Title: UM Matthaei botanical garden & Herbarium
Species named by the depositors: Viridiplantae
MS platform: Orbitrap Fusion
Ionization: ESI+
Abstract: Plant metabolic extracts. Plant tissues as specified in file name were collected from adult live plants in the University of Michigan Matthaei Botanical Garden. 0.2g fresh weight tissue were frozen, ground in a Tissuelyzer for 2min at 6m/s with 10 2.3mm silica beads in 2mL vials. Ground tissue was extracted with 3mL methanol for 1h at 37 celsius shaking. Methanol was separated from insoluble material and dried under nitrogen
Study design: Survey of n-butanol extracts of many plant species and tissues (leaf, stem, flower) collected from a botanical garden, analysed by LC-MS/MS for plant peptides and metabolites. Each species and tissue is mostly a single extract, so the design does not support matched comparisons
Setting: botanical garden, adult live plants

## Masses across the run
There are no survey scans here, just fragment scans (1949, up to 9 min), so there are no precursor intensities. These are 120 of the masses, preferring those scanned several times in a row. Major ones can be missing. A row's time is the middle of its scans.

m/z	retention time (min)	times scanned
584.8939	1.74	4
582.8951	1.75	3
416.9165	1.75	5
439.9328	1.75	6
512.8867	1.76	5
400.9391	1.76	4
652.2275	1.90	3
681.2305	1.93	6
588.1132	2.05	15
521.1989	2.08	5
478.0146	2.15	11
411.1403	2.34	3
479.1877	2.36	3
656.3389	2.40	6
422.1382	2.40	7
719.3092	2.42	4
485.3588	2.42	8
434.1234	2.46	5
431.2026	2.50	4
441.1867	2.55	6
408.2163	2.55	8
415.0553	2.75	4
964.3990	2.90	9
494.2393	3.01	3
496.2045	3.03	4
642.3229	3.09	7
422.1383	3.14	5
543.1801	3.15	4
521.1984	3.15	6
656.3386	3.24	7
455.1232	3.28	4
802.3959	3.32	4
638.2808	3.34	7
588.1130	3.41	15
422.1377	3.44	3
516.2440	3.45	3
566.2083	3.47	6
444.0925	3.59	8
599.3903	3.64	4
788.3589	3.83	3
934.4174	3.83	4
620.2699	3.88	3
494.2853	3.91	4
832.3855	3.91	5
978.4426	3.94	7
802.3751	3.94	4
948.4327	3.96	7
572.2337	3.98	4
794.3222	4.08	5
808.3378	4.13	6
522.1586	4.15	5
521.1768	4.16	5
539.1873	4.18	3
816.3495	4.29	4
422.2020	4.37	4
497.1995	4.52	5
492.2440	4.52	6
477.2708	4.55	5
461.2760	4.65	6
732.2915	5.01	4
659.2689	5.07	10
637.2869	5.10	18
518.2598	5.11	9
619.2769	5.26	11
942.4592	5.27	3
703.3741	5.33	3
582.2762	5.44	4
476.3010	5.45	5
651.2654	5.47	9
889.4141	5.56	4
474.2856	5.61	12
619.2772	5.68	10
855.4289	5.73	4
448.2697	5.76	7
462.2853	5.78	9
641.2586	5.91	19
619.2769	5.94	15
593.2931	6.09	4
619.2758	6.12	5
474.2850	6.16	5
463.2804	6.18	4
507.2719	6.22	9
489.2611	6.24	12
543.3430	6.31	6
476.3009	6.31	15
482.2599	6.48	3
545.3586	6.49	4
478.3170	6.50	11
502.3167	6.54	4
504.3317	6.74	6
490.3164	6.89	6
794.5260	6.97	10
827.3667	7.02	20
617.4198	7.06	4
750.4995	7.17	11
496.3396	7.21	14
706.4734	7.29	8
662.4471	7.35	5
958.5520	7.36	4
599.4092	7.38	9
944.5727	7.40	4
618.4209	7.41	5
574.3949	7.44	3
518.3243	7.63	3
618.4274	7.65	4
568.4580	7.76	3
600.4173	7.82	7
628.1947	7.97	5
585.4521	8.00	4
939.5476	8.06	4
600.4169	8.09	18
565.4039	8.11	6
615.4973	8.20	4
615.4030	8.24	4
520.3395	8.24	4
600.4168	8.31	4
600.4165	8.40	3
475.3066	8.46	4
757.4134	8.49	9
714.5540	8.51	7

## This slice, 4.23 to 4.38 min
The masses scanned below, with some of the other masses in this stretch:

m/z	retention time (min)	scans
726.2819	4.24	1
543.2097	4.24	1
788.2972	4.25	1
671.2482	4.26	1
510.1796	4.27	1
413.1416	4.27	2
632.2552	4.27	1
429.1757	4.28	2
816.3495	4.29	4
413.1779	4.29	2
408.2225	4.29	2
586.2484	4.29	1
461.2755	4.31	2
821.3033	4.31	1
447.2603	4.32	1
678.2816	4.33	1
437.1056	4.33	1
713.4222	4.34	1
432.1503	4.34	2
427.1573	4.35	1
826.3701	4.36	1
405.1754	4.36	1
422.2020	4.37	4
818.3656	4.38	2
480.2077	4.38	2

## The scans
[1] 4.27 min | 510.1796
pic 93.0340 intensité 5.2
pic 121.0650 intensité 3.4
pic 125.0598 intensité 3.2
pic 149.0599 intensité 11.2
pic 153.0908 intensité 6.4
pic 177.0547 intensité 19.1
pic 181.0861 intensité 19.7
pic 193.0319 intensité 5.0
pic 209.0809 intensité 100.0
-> Tentative composition C24H32NO9S+. A better scan would help confirm this. Confidence 0.77.
Peak formulas, by exact mass:
93.0340 = C6H5O+
149.0599 = C9H9O2+
153.0908 = C9H13O2+
177.0547 = C10H9O3+
181.0861 = C10H13O3+
193.0319 = C10H9O2S+
209.0809 = C11H13O4+

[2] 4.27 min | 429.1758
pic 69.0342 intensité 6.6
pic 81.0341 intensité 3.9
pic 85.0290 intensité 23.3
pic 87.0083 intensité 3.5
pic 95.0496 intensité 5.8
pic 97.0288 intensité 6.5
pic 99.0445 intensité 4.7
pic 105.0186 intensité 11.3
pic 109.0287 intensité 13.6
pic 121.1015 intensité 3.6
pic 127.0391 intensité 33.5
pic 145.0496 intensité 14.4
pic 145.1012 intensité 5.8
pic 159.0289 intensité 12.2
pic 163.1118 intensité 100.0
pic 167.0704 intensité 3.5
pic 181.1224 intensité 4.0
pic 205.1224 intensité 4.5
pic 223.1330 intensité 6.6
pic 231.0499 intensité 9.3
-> C20H29O10+; most likely C20H28O10 as [M+H]+. No structure assigned. Confidence 0.92.
Peak formulas, by exact mass:
69.0342 = C4H5O+
85.0290 = C4H5O2+
95.0496 = C6H7O+
97.0288 = C5H5O2+
99.0445 = C5H7O2+
105.0186 = C3H5O4+
109.0287 = C6H5O2+
127.0391 = C6H7O3+
145.0496 = C6H9O4+
145.1012 = C11H13+
159.0289 = C6H7O5+
163.1118 = C11H15O+
205.1224 = C13H17O2+
223.1330 = C13H19O3+
231.0499 = C9H11O7+ (C11H18O3 lost)

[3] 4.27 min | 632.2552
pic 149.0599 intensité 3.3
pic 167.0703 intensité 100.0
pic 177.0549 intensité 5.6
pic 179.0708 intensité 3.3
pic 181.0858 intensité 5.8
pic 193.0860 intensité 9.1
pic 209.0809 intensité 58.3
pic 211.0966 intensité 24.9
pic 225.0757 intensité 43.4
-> C28H42NO15+; most likely C28H38O15 as [M+NH4]+. No structure assigned. Confidence 0.98.
Peak formulas, by exact mass:
167.0703 = C9H11O3+
177.0549 = C10H9O3+
181.0858 = C10H13O3+
193.0860 = C11H13O3+
209.0809 = C11H13O4+
211.0966 = C11H15O4+
225.0757 = C11H13O5+

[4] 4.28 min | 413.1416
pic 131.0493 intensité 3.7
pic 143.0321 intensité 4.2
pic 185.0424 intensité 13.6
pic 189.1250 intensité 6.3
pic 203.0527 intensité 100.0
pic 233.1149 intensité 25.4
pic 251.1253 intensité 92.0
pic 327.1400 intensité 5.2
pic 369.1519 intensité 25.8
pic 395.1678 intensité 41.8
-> Tentative composition C17H26NaO10+. Confidence 0.52.
Peak formulas, by exact mass:
143.0321 = C4H8NaO4+
185.0424 = C6H10NaO5+
189.1250 = C11H18NaO+
203.0527 = C6H12NaO6+
233.1149 = C12H18NaO3+ (C5H8O7 lost)
251.1253 = C12H20NaO4+ (C5H6O6 lost)
369.1519 = C16H26NaO8+ (CO2 lost)

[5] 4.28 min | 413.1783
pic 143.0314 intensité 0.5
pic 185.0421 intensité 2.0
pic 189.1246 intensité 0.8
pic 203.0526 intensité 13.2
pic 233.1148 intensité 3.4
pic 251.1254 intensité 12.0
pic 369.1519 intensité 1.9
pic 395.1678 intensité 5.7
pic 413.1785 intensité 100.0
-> C18H30NaO9+; most likely C18H30O9 as [M+Na]+. No structure assigned. Confidence 0.99.
Peak formulas, by exact mass:
185.0421 = C6H10NaO5+
189.1246 = C11H18NaO+
203.0526 = C6H12NaO6+
233.1148 = C12H18NaO3+ (C6H12O6 lost)
251.1254 = C12H20NaO4+ (C6H10O5 lost)
369.1519 = C16H26NaO8+ (C2H4O lost)
395.1678 = C18H28NaO8+ (H2O lost)
413.1785 = C18H30NaO9+ (precursor)

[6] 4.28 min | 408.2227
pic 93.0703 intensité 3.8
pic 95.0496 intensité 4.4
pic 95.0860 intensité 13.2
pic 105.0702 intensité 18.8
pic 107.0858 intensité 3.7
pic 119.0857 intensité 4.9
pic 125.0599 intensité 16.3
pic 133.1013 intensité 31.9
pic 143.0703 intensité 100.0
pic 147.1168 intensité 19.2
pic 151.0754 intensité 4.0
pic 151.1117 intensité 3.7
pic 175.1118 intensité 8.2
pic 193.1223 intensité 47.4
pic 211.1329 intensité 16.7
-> Appears at about the same time as scan 5, and the two masses fit one molecule, C18H30O9, as [M+Na]+ there and [M+NH4]+ here. So this ion is probably C18H34NO9+.
Peak formulas, by exact mass:
95.0496 = C6H7O+
95.0860 = C7H11+
105.0702 = C8H9+
119.0857 = C9H11+
125.0599 = C7H9O2+
133.1013 = C10H13+
143.0703 = C7H11O3+
147.1168 = C11H15+
151.0754 = C9H11O2+
175.1118 = C12H15O+
193.1223 = C12H17O2+
211.1329 = C12H19O3+ (C6H15NO6 lost)

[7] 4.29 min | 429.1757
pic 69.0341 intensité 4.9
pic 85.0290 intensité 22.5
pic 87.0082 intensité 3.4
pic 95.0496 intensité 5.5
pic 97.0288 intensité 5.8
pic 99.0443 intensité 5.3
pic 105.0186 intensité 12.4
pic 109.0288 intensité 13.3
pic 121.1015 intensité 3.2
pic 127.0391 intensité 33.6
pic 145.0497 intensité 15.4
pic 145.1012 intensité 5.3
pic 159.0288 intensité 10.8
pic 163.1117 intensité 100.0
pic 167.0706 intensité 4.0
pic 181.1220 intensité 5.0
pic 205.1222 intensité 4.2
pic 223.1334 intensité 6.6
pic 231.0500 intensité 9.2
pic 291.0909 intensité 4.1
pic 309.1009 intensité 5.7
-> C20H29O10+; most likely C20H28O10 as [M+H]+. No structure assigned. Confidence 0.91.
Peak formulas, by exact mass:
69.0341 = C4H5O+
85.0290 = C4H5O2+
95.0496 = C6H7O+
97.0288 = C5H5O2+
99.0443 = C5H7O2+
105.0186 = C3H5O4+
109.0288 = C6H5O2+
127.0391 = C6H7O3+
145.0497 = C6H9O4+
145.1012 = C11H13+
159.0288 = C6H7O5+
163.1117 = C11H15O+
181.1220 = C11H17O2+
205.1222 = C13H17O2+
223.1334 = C13H19O3+
231.0500 = C9H11O7+ (C11H18O3 lost)

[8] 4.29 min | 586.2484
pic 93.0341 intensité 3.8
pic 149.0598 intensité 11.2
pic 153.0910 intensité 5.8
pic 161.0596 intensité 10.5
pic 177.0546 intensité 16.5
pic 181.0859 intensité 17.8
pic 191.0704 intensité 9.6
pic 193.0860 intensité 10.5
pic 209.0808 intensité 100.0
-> [M+NH4]+ of C27H36O13; a weak lead is Citrusin B, COc1cc(C(O)C(CO)Oc2c(OC)cc(C=CCO)cc2OC)ccc1OC1OC(CO)C(O)C(O)C1O or something close to it. Confidence 0.52.
Candidates for C27H36O13 [M+NH4]+, with the chance of each:
Citrusin B, COc1cc(C(O)C(CO)Oc2c(OC)cc(C=CCO)cc2OC)ccc1OC1OC(CO)C(O)C(O)C1O (30%)
Guaiacylglycerol beta-sinapyl ether 7-O-glucoside, COc1cc(C(OC2OC(CO)C(O)C(O)C2O)C(CO)Oc2c(OC)cc(C=CCO)cc2OC)ccc1O (11%)
COc1cc(C(O)C(CO)Oc2c(OC)cc(C=CCOC3OC(CO)C(O)C(O)C3O)cc2OC)ccc1O (3%)
other (56%)
Peak formulas, by exact mass:
149.0598 = C9H9O2+
153.0910 = C9H13O2+
161.0596 = C10H9O2+
177.0546 = C10H9O3+
181.0859 = C10H13O3+
191.0704 = C11H11O3+
193.0860 = C11H13O3+
209.0808 = C11H13O4+

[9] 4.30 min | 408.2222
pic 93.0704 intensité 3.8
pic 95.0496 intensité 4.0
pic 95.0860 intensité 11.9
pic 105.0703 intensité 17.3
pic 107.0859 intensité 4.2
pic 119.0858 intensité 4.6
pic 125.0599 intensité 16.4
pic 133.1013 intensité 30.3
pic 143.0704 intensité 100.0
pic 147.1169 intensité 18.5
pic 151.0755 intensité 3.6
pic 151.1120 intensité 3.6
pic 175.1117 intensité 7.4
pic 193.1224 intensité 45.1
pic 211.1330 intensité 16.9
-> Comes out with scan 5, and the two masses fit one molecule, C18H30O9, as [M+Na]+ there and [M+NH4]+ here. The ion is then C18H34NO9+.
Peak formulas, by exact mass:
95.0496 = C6H7O+
95.0860 = C7H11+
105.0703 = C8H9+
107.0859 = C8H11+
119.0858 = C9H11+
125.0599 = C7H9O2+
133.1013 = C10H13+
143.0704 = C7H11O3+
147.1169 = C11H15+
175.1117 = C12H15O+
193.1224 = C12H17O2+
211.1330 = C12H19O3+ (C6H15NO6 lost)

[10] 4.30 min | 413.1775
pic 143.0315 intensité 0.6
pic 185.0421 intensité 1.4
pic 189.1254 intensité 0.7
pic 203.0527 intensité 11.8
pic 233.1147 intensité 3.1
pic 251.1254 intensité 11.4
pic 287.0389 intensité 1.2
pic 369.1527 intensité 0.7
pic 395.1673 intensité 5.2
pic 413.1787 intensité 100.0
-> C18H30NaO9+; most likely C18H30O9 as [M+Na]+. No structure assigned. Confidence 0.99.
Peak formulas, by exact mass:
143.0315 = C4H8NaO4+
185.0421 = C6H10NaO5+
189.1254 = C11H18NaO+
203.0527 = C6H12NaO6+
233.1147 = C12H18NaO3+ (C6H12O6 lost)
251.1254 = C12H20NaO4+ (C6H10O5 lost)
369.1527 = C16H26NaO8+ (C2H4O lost)
395.1673 = C18H28NaO8+ (H2O lost)
413.1787 = C18H30NaO9+ (precursor)

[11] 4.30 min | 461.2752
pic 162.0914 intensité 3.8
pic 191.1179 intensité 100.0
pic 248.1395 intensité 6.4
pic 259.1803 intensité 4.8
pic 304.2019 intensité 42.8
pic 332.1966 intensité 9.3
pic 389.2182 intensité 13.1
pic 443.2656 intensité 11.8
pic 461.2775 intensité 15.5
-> [M+H]+ of C24H36N4O5; a weak lead is CCC(C)C1NC(=O)C(N)Cc2cc(ccc2OC)C=CNC(=O)C(C(C)(O)CC)NC1=O or something close to it. Confidence 0.52. Likely class: Polypeptides.
Candidates for C24H36N4O5 [M+H]+, with the chance of each:
CCC(C)C1NC(=O)C(N)Cc2cc(ccc2OC)C=CNC(=O)C(C(C)(O)CC)NC1=O (37%)
other (63%)
Peak formulas, by exact mass:
191.1179 = C11H15N2O+
248.1395 = C13H18N3O2+
259.1803 = C16H23N2O+
304.2019 = C17H26N3O2+ (C7H11NO3 lost)
332.1966 = C18H26N3O3+ (C6H11NO2 lost)
389.2182 = C20H29N4O4+ (C4H8O lost)
443.2656 = C24H35N4O4+ (H2O lost)
461.2775 = C24H37N4O5+ (precursor)

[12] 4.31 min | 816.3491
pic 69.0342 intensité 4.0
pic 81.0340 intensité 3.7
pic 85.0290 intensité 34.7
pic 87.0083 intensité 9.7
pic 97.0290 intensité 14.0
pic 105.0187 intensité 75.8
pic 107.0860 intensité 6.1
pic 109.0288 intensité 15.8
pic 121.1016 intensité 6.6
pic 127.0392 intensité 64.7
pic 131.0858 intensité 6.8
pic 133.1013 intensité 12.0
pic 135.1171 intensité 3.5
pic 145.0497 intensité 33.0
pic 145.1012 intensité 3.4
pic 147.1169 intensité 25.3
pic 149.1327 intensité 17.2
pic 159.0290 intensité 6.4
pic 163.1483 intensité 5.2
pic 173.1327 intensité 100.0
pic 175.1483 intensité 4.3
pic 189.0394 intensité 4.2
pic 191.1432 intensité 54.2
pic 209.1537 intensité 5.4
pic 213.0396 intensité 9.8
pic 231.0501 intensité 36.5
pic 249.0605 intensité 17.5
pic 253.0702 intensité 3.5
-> C34H58NO21+; most likely C34H54O21 as [M+NH4]+. No structure assigned. Confidence 0.86.
Peak formulas, by exact mass:
69.0342 = C4H5O+
85.0290 = C4H5O2+
87.0083 = C3H3O3+
97.0290 = C5H5O2+
105.0187 = C3H5O4+
107.0860 = C8H11+
109.0288 = C6H5O2+
121.1016 = C9H13+
127.0392 = C6H7O3+
131.0858 = C10H11+
133.1013 = C10H13+
145.0497 = C6H9O4+
147.1169 = C11H15+
149.1327 = C11H17+
159.0290 = C6H7O5+
163.1483 = C12H19+
173.1327 = C13H17+
175.1483 = C13H19+
189.0394 = C7H9O6+
191.1432 = C13H19O+
209.1537 = C13H21O2+
213.0396 = C9H9O6+
231.0501 = C9H11O7+
249.0605 = C9H13O8+

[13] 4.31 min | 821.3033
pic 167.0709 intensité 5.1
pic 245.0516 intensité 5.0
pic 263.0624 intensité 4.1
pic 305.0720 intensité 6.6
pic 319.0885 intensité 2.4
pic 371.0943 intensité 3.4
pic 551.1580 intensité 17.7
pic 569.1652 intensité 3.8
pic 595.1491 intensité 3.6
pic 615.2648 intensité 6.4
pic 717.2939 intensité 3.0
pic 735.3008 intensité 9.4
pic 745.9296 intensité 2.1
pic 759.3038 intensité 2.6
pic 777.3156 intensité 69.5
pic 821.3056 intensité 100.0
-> Elutes with scan 12, and together they fit one molecule, C34H54O21, as [M+NH4]+ there and [M+Na]+ here. The ion is then C34H54NaO21+.
Peak formulas, by exact mass:
167.0709 = C9H11O3+
245.0516 = C6H13O10+
305.0720 = C8H17O12+
551.1580 = C20H32NaO16+
595.1491 = C21H32NaO18+
717.2939 = C31H50NaO17+ (C3H4O4 lost)
777.3156 = C33H54NaO19+ (CO2 lost)
821.3056 = C34H54NaO21+ (precursor)

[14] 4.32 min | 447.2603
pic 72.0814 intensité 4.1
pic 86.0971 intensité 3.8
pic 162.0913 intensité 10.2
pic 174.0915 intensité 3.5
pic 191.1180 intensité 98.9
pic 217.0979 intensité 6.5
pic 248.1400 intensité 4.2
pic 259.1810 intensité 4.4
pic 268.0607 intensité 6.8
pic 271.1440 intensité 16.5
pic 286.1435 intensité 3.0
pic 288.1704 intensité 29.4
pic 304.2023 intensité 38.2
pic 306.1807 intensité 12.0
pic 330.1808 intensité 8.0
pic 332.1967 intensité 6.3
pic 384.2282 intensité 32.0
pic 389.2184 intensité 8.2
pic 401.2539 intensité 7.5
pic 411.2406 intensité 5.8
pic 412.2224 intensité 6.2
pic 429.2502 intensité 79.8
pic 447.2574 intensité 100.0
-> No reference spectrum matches. Formula candidates: C23H35N4O5+, score 0.79. If right, neutral C23H34N4O5, [M+H]+. Under C23H35N4O5+: peaks explained: 429.2502 C23H33N4O4+, 411.2406 C23H31N4O3+, 389.2184 C20H29N4O4+, 384.2282 C22H30N3O3+, 332.1967 C18H26N3O3+, 330.1808 C18H24N3O3+, 304.2023 C17H26N3O2+, 288.1704 C16H22N3O2+, 271.1440 C16H19N2O2+, 259.1810 C16H23N2O+, 248.1400 C13H18N3O2+, 217.0979 C12H13N2O2+, 191.1180 C11H15N2O+, 162.0913 C10H12NO+, 72.0814 C4H10N+. Losses from the precursor: H2O to 429.2502.

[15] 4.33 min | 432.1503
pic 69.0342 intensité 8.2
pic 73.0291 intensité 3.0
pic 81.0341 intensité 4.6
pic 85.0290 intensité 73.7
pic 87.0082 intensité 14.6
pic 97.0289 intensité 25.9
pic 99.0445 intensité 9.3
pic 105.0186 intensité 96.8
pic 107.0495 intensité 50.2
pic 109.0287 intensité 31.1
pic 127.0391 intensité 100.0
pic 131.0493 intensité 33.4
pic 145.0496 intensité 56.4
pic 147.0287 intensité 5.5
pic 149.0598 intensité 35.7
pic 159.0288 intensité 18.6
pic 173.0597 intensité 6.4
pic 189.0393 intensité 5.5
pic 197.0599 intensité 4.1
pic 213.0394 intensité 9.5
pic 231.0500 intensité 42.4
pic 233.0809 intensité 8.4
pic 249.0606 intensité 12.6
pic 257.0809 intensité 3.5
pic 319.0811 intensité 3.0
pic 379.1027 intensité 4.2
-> C18H26NO11+; most likely C18H22O11 as [M+NH4]+. No structure assigned. Confidence 1.00. Likely class: Organooxygen compounds.
Peak formulas, by exact mass:
69.0342 = C4H5O+
81.0341 = C5H5O+
85.0290 = C4H5O2+
87.0082 = C3H3O3+
97.0289 = C5H5O2+
99.0445 = C5H7O2+
105.0186 = C3H5O4+
107.0495 = C7H7O+
109.0287 = C6H5O2+
127.0391 = C6H7O3+
131.0493 = C9H7O+
145.0496 = C6H9O4+
147.0287 = C5H7O5+
149.0598 = C9H9O2+
159.0288 = C6H7O5+
173.0597 = C11H9O2+
189.0393 = C7H9O6+
197.0599 = C13H9O2+
213.0394 = C9H9O6+
231.0500 = C9H11O7+
233.0809 = C13H13O4+ (C5H13NO7 lost)
249.0606 = C9H13O8+ (C9H13NO3 lost)
379.1027 = C18H19O9+ (2 H2O + NH3 lost)

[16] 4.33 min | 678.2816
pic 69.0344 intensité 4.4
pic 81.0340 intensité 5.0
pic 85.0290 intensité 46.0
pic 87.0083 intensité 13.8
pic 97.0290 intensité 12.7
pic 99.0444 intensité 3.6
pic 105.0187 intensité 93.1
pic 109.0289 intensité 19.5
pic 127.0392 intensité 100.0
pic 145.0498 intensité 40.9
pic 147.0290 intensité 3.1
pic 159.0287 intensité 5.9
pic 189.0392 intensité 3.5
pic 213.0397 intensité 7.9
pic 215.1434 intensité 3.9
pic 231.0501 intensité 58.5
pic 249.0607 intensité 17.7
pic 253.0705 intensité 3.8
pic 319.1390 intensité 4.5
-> Tentative composition C26H48NO19+. Confidence 0.89.
Peak formulas, by exact mass:
69.0344 = C4H5O+
81.0340 = C5H5O+
85.0290 = C4H5O2+
87.0083 = C3H3O3+
97.0290 = C5H5O2+
105.0187 = C3H5O4+
109.0289 = C6H5O2+
127.0392 = C6H7O3+
145.0498 = C6H9O4+
159.0287 = C6H7O5+
213.0397 = C9H9O6+
231.0501 = C9H11O7+
249.0607 = C9H13O8+
319.1390 = C14H23O8+

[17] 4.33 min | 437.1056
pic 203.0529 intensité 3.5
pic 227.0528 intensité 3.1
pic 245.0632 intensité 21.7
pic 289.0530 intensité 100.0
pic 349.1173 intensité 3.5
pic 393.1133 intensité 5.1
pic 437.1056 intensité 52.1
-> Comes out with scan 15, and the two masses fit one molecule, C18H22O11, as [M+NH4]+ there and [M+Na]+ here. The ion is then C18H22NaO11+.
Peak formulas, by exact mass:
245.0632 = C8H14NaO7+ (C10H8O4 lost)
289.0530 = C9H14NaO9+ (C9H8O2 lost)
437.1056 = C18H22NaO11+ (precursor)

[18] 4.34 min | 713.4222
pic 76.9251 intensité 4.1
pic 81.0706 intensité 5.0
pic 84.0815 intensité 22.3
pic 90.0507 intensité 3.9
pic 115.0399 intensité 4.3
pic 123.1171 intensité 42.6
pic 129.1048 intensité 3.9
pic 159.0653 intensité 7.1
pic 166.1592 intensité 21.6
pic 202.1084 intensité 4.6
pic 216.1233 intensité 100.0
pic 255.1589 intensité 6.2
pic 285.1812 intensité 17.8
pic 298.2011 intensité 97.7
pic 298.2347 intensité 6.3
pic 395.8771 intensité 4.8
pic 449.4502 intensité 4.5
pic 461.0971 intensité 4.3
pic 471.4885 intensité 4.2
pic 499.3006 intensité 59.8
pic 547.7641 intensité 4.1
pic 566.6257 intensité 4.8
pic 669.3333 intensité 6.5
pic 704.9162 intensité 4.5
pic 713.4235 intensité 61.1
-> Tentative composition C36H61N2O12+. Confidence 0.67.
Peak formulas, by exact mass:
81.0706 = C6H9+
84.0815 = C5H10N+
115.0399 = C5H7O3+
123.1171 = C9H15+
159.0653 = C7H11O4+
166.1592 = C11H20N+
202.1084 = C9H16NO4+
216.1233 = C10H18NO4+
255.1589 = C14H23O4+
285.1812 = C14H25N2O4+
298.2011 = C16H28NO4+
713.4235 = C36H61N2O12+ (precursor)

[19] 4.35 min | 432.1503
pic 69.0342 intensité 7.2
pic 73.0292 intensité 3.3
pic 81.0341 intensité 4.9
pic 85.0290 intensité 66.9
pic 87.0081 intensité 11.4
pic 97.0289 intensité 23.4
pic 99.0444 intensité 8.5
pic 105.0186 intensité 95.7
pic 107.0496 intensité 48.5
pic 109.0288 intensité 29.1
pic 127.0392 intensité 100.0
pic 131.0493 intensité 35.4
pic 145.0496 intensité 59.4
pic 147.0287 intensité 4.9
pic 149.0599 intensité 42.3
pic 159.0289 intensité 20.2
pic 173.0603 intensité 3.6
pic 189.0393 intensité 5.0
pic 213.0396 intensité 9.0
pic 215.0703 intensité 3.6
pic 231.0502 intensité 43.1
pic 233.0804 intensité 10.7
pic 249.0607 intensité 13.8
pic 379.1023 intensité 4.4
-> C18H26NO11+; most likely C18H22O11 as [M+NH4]+. No structure assigned. Confidence 0.99. Likely class: Organooxygen compounds.
Peak formulas, by exact mass:
69.0342 = C4H5O+
81.0341 = C5H5O+
85.0290 = C4H5O2+
87.0081 = C3H3O3+
97.0289 = C5H5O2+
99.0444 = C5H7O2+
105.0186 = C3H5O4+
107.0496 = C7H7O+
109.0288 = C6H5O2+
127.0392 = C6H7O3+
131.0493 = C9H7O+
145.0496 = C6H9O4+
147.0287 = C5H7O5+
149.0599 = C9H9O2+
159.0289 = C6H7O5+
189.0393 = C7H9O6+
213.0396 = C9H9O6+
231.0502 = C9H11O7+
233.0804 = C13H13O4+ (C5H13NO7 lost)
249.0607 = C9H13O8+ (C9H13NO3 lost)
379.1023 = C18H19O9+ (2 H2O + NH3 lost)

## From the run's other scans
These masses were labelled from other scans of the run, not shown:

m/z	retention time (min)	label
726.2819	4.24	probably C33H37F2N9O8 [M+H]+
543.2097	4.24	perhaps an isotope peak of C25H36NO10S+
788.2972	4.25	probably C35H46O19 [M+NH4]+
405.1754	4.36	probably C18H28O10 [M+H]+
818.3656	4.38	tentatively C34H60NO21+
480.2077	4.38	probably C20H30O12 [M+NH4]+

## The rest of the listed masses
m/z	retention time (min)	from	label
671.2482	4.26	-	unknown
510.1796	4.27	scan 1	tentatively C24H32NO9S+
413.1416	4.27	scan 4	tentatively C17H26NaO10+
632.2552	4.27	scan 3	probably C28H38O15 [M+NH4]+
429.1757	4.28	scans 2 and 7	probably C20H28O10 [M+H]+
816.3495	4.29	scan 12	probably C34H54O21 [M+NH4]+
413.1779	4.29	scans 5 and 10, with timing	probably [M+Na]+ of the molecule that gives 408.2225 (C18H30O9)
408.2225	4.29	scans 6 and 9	probably C18H30O9 [M+NH4]+
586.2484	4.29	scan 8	tentatively Citrusin B or an isomer, C27H36O13 [M+NH4]+
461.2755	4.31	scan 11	tentatively CCC(C)C1NC(=O)C(N)Cc2cc(ccc2OC)C=CNC(=O)C(C(C)(O)CC)NC1=O or an isomer, C24H36N4O5 [M+H]+
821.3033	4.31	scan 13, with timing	probably [M+Na]+ of the molecule that gives 816.3495 (C34H54O21)
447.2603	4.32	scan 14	unknown
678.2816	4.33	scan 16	tentatively C26H48NO19+
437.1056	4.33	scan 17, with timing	probably [M+Na]+ of the molecule that gives 432.1503 (C18H22O11)
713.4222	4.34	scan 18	tentatively C36H61N2O12+
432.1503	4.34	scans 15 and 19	probably C18H22O11 [M+NH4]+
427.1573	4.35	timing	probably [M+Na]+ of the molecule that gives 405.1754 (C18H28O10)
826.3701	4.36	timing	probably [2M+NH4]+ of the molecule that gives 405.1754 (C18H28O10)
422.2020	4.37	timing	probably [M+NH4]+ of the molecule that gives 405.1754 (C18H28O10)

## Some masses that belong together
- At 4.29 min, 2 masses probably come from one molecule, C34H54O21: 816.3495 [M+NH4]+ and 821.3033 [M+Na]+.
- At 4.29 min, 2 masses probably come from one molecule, C18H30O9: 408.2225 [M+NH4]+ and 413.1779 [M+Na]+.
- At 4.34 min, 2 masses probably come from one molecule, C18H22O11: 432.1503 [M+NH4]+ and 437.1056 [M+Na]+.
- At 4.36 min, 4 masses probably come from one molecule, C18H28O10: 405.1754 [M+H]+, 427.1573 [M+Na]+, 422.2020 [M+NH4]+ and 826.3701 [2M+NH4]+.